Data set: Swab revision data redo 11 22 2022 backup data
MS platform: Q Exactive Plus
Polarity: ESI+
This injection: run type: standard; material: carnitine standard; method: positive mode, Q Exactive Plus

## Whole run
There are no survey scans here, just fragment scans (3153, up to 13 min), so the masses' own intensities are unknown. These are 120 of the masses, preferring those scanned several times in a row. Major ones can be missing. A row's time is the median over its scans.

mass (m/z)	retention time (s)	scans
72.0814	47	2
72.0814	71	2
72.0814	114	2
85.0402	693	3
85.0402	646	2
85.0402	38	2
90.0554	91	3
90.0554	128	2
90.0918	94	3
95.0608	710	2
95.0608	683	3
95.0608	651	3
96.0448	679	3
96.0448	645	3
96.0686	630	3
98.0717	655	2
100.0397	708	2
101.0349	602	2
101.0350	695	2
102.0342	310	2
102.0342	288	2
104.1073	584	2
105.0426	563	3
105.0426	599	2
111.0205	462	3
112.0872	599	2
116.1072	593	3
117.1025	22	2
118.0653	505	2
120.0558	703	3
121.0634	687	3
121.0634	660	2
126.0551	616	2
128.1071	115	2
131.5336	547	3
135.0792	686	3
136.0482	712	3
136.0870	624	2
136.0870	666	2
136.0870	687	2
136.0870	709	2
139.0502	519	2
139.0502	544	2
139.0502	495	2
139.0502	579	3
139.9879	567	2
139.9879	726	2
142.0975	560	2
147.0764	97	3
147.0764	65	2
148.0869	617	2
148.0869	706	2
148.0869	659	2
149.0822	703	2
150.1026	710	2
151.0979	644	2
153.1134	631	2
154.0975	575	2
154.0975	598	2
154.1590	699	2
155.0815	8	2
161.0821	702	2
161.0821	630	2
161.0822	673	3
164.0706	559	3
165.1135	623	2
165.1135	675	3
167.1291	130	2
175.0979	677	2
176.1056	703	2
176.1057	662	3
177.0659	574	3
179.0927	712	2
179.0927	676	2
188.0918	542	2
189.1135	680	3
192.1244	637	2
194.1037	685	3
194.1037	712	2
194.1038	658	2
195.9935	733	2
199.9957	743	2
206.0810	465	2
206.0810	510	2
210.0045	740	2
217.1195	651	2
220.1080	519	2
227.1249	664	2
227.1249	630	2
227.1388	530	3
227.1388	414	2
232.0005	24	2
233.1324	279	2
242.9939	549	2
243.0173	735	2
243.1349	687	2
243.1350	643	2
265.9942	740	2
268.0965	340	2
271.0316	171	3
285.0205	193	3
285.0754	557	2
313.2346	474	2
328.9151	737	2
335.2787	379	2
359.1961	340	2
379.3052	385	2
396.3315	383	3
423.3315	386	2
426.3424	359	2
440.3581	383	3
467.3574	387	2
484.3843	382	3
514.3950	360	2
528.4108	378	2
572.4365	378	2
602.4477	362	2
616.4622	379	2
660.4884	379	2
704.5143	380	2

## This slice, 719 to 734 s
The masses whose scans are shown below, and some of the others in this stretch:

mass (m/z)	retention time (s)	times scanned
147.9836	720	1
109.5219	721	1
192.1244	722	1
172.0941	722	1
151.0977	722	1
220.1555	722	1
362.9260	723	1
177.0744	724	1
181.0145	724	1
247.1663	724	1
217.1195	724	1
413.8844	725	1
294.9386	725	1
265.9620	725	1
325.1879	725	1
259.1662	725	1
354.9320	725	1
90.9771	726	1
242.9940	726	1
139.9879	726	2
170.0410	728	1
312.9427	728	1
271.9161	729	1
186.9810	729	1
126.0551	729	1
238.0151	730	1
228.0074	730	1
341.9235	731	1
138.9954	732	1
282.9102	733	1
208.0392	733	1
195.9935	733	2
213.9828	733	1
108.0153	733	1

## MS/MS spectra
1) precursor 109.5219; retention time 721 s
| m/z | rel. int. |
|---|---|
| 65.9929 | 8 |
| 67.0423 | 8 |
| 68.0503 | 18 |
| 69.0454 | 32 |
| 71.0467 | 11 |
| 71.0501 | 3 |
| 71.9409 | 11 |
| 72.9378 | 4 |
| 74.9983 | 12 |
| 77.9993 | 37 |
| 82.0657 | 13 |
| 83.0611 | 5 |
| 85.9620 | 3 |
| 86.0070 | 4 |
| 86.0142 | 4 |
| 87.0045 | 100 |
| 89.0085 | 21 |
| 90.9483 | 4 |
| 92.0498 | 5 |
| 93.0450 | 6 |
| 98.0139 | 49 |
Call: Formula: undetermined. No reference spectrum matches.

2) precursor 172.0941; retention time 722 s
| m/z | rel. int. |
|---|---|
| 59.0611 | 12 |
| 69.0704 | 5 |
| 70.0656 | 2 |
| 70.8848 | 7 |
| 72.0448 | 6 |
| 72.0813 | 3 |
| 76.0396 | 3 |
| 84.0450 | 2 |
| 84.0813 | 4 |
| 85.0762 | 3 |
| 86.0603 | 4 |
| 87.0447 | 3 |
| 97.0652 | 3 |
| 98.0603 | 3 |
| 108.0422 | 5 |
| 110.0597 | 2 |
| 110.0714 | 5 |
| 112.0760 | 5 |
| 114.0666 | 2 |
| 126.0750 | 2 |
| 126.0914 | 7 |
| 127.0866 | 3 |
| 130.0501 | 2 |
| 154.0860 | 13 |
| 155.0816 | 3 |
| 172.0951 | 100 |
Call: Best ion formula, uncertain: C6H15NNaO3+. This ion alone may not settle the call.

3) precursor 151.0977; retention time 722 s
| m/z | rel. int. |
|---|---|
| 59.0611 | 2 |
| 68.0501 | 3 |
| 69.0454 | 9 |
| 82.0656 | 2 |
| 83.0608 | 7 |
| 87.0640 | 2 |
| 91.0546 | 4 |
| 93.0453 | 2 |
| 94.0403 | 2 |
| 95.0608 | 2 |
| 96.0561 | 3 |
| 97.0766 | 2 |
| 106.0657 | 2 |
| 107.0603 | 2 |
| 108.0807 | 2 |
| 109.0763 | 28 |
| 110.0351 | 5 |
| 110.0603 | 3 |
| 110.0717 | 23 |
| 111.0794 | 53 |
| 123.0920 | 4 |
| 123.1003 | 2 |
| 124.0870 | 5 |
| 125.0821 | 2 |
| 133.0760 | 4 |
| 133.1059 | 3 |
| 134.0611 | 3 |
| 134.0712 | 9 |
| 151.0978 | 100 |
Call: The ion is C7H11N4+.
Fragment ions: 68.0501: C4H6N+ loss of C3H5N3; 69.0454: C3H5N2+ loss of C4H6N2; 83.0608: C4H7N2+ loss of C3H4N2; 96.0561: C4H6N3+ loss of C3H5N; 109.0763: C6H9N2+ loss of CH2N2; 110.0717: C5H8N3+ loss of C2H3N; 124.0870: C6H10N3+ loss of HCN; 125.0821: C5H9N4+ loss of C2H2; 134.0712: C7H8N3+ loss of NH3; 151.0978: precursor

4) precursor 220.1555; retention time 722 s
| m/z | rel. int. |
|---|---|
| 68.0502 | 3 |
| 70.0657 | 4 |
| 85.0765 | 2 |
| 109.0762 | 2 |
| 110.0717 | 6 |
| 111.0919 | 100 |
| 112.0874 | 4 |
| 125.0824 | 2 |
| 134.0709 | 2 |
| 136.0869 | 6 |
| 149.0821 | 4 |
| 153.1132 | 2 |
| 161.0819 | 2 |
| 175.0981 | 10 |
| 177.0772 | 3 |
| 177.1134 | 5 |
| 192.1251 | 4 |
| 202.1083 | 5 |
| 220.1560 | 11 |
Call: The ion is C11H18N5+.
Fragment ions: 110.0717: C5H8N3+ loss of C6H10N2; 111.0919: C6H11N2+ loss of C5H7N3; 136.0869: C7H10N3+ loss of C4H8N2; 149.0821: C7H9N4+ loss of C4H9N; 175.0981: C9H11N4+ loss of C2H7N; 220.1560: precursor

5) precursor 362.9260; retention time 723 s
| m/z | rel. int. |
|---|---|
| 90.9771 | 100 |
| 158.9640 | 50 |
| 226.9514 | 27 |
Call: Likely salt cluster ion.

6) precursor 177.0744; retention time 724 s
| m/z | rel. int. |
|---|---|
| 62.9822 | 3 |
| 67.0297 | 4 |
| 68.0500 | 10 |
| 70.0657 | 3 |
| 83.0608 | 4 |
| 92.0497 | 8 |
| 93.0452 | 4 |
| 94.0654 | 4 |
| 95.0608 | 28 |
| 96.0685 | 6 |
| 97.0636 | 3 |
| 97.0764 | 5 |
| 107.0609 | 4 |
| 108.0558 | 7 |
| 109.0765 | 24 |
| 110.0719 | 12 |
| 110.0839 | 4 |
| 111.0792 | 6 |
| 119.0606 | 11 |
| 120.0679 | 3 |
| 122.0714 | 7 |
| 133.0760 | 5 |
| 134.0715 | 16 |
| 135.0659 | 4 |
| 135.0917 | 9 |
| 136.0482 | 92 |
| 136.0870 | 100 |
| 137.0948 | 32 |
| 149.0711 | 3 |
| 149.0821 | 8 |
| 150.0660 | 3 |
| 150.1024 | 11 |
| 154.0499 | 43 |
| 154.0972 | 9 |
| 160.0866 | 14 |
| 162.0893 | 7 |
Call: Fragments with one fitting formula: 122.0714 C6H8N3+, 109.0765 C6H9N2+, 108.0558 C5H6N3+, 97.0764 C5H9N2+, 95.0608 C5H7N2+, 68.0500 C4H6N+. Formula: undetermined. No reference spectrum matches.

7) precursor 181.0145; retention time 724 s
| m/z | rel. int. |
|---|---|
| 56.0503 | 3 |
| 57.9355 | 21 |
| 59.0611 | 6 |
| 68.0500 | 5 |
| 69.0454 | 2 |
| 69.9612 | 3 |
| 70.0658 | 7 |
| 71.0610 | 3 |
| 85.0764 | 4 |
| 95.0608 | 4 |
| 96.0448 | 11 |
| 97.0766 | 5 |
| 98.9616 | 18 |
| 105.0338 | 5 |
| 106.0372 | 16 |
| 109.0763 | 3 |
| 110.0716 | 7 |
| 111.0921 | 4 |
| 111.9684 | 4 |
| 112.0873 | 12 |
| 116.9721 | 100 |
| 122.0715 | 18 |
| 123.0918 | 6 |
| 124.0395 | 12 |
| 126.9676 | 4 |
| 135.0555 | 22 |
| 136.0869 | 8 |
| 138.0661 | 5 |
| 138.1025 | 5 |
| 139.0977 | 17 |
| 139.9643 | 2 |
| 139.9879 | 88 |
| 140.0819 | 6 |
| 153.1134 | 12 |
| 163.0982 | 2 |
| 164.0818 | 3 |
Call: Likely inorganic or metal-containing ion.

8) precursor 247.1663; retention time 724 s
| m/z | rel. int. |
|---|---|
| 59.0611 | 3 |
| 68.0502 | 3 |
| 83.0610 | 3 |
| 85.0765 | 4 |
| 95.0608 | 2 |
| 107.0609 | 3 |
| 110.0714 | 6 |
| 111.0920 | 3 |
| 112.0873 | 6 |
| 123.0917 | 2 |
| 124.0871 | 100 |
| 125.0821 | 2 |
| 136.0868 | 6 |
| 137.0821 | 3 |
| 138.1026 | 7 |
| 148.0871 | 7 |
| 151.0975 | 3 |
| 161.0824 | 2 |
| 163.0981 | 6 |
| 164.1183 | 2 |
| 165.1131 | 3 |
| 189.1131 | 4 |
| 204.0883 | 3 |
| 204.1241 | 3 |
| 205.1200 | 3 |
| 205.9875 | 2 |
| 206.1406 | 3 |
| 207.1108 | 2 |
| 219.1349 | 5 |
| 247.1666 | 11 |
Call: Best ion formula, uncertain: C12H19N6+.
Fragment ions: 85.0765: C4H9N2+ loss of C8H10N4; 110.0714: C5H8N3+ loss of C7H11N3; 112.0873: C5H10N3+ loss of C7H9N3; 124.0871: C6H10N3+ loss of C6H9N3; 136.0868: C7H10N3+ loss of C5H9N3; 138.1026: C7H12N3+ loss of C5H7N3; 148.0871: C8H10N3+ loss of C4H9N3; 163.0981: C8H11N4+ loss of C4H8N2; 219.1349: C10H15N6+ loss of C2H4; 247.1666: precursor

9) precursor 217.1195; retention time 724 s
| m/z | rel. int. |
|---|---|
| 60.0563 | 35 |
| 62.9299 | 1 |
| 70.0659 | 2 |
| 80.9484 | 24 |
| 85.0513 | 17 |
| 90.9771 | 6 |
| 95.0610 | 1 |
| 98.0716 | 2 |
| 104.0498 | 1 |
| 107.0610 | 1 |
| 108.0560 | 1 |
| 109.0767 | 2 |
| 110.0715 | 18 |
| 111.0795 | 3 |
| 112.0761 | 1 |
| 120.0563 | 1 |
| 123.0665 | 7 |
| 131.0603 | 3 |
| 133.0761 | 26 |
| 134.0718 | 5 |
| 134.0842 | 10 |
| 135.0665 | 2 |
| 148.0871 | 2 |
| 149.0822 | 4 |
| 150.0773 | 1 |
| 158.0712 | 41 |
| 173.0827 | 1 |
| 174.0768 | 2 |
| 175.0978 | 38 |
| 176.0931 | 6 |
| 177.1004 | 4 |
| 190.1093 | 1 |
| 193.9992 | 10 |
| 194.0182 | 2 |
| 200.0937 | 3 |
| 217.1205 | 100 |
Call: Ion C10H13N6+, likely [M+H]+ of C10H12N6; structure open. This scan alone may not settle the call.
Fragment ions: 98.0716: C4H8N3+ loss of C6H5N3; 110.0715: C5H8N3+ loss of C5H5N3; 123.0665: C5H7N4+ loss of C5H6N2; 131.0603: C8H7N2+ loss of C2H6N4; 133.0761: C8H9N2+ loss of C2H4N4; 134.0718: C7H8N3+ loss of C3H5N3; 134.0842: C8H10N2+•; 135.0665: C6H7N4+ loss of C4H6N2; 149.0822: C7H9N4+ loss of C3H4N2; 158.0712: C9H8N3+ loss of CH5N3; 174.0768: C8H8N5+ loss of C2H5N; 175.0978: C9H11N4+ loss of CH2N2; 176.0931: C8H10N5+ loss of C2H3N; 200.0937: C10H10N5+ loss of NH3; 217.1205: precursor

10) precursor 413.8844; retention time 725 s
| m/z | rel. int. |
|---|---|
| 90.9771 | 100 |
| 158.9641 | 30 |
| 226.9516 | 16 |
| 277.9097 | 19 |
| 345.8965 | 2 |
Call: Likely inorganic or metal-containing ion.

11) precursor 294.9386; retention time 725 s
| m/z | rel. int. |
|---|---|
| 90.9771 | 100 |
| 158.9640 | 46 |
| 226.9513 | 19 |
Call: Likely salt cluster ion.

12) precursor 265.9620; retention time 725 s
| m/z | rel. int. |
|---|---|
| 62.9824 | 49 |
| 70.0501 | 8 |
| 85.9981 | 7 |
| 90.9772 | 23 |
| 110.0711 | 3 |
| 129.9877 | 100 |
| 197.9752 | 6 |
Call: Likely inorganic or metal-containing ion.

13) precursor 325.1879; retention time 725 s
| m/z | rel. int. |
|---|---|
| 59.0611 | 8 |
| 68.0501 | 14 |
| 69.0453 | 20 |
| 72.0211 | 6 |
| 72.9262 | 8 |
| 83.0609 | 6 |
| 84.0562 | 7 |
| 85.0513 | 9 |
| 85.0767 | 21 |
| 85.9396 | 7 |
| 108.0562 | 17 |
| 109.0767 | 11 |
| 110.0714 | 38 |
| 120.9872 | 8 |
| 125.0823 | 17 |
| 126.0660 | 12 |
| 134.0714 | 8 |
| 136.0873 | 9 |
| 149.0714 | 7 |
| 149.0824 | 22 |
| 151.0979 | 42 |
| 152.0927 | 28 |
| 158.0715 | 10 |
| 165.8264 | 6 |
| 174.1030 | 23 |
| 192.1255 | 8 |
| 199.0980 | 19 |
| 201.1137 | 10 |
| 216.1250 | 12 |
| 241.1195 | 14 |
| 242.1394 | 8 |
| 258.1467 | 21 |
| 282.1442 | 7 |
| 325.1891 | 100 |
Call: Fragments with one fitting formula: 149.0824 C7H9N4+, 134.0714 C7H8N3+, 126.0660 C5H8N3O+, 125.0823 C5H9N4+, 110.0714 C5H8N3+, 109.0767 C6H9N2+, 85.0767 C4H9N2+, 83.0609 C4H7N2+, 69.0453 C3H5N2+, 68.0501 C4H6N+, 59.0611 C2H7N2+. Formula: undetermined. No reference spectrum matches.

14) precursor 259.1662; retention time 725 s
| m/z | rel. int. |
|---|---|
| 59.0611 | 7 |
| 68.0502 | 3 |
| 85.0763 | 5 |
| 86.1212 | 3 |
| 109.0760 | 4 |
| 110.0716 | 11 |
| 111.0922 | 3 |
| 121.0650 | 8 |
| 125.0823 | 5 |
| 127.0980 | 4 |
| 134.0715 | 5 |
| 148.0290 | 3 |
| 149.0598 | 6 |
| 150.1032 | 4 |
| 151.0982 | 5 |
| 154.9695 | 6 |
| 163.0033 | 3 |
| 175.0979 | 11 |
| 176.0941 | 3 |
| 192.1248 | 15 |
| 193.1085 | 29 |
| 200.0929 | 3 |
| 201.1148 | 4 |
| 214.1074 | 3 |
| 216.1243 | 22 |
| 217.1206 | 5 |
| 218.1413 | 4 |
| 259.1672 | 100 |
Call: Losses from the precursor: C3H6 to 217.1206, C3H9N to 200.0929. Fragments with one fitting formula: 134.0715 C7H8N3+, 127.0980 C5H11N4+, 125.0823 C5H9N4+, 121.0650 C8H9O+, 111.0922 C6H11N2+, 109.0760 C6H9N2+, 85.0763 C4H9N2+, 68.0502 C4H6N+, 59.0611 C2H7N2+. Formula: undetermined. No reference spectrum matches.

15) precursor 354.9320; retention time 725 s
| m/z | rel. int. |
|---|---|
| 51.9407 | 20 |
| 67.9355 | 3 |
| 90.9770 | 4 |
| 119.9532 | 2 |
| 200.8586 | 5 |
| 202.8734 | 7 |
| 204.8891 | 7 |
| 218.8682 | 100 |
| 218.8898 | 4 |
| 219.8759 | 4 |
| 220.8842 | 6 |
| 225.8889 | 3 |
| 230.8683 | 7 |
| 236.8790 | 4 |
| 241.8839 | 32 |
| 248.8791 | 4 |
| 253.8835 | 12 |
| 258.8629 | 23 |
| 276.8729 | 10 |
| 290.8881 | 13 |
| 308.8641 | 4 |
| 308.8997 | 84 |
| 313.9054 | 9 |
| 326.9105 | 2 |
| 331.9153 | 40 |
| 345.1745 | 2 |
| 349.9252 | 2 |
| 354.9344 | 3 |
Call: Likely inorganic or metal-containing ion.

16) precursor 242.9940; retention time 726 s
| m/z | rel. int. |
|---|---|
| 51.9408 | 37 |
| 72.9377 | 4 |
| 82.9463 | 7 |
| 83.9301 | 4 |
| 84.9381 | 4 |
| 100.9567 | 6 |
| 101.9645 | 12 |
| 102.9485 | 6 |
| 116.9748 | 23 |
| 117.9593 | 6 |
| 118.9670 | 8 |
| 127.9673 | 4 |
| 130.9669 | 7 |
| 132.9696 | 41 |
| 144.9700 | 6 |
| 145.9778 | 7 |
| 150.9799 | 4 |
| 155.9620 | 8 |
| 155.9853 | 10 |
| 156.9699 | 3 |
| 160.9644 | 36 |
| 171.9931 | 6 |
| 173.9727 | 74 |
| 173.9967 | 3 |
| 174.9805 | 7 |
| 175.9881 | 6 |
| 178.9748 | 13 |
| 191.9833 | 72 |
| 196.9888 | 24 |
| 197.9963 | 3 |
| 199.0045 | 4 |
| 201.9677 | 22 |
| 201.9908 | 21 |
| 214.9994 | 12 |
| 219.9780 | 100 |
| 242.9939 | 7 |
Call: Likely inorganic or metal-containing ion.

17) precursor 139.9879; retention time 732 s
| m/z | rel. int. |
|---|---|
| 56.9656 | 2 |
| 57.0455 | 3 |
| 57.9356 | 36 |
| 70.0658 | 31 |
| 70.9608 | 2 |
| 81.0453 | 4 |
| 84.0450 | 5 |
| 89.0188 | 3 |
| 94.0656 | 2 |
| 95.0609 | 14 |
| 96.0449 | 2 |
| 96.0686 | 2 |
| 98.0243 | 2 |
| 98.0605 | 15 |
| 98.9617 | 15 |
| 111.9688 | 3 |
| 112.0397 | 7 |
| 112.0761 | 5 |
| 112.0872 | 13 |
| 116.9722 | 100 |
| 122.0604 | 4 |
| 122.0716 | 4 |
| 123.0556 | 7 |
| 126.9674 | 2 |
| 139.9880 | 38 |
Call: Formula: undetermined. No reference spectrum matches.

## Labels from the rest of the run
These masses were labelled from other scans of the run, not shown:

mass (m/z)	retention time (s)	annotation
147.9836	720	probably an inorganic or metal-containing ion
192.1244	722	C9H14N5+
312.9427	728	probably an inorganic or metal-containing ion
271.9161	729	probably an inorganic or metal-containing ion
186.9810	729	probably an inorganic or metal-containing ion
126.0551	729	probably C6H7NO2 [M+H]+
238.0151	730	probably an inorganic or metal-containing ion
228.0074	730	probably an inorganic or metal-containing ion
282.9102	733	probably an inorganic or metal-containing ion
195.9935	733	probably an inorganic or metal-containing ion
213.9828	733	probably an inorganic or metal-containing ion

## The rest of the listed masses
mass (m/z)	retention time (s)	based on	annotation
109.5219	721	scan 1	unknown
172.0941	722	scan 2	tentatively C6H15NNaO3+
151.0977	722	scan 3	C7H11N4+
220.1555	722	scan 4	C11H18N5+
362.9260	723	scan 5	probably a salt cluster ion
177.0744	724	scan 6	unknown
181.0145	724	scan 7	probably an inorganic or metal-containing ion
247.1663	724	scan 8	tentatively C12H19N6+
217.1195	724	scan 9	probably C10H12N6 [M+H]+
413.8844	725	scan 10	probably an inorganic or metal-containing ion
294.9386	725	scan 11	probably a salt cluster ion
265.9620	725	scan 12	probably an inorganic or metal-containing ion
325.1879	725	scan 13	unknown
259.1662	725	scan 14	unknown
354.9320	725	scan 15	probably an inorganic or metal-containing ion
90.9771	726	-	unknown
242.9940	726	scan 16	probably an inorganic or metal-containing ion
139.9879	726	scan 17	unknown
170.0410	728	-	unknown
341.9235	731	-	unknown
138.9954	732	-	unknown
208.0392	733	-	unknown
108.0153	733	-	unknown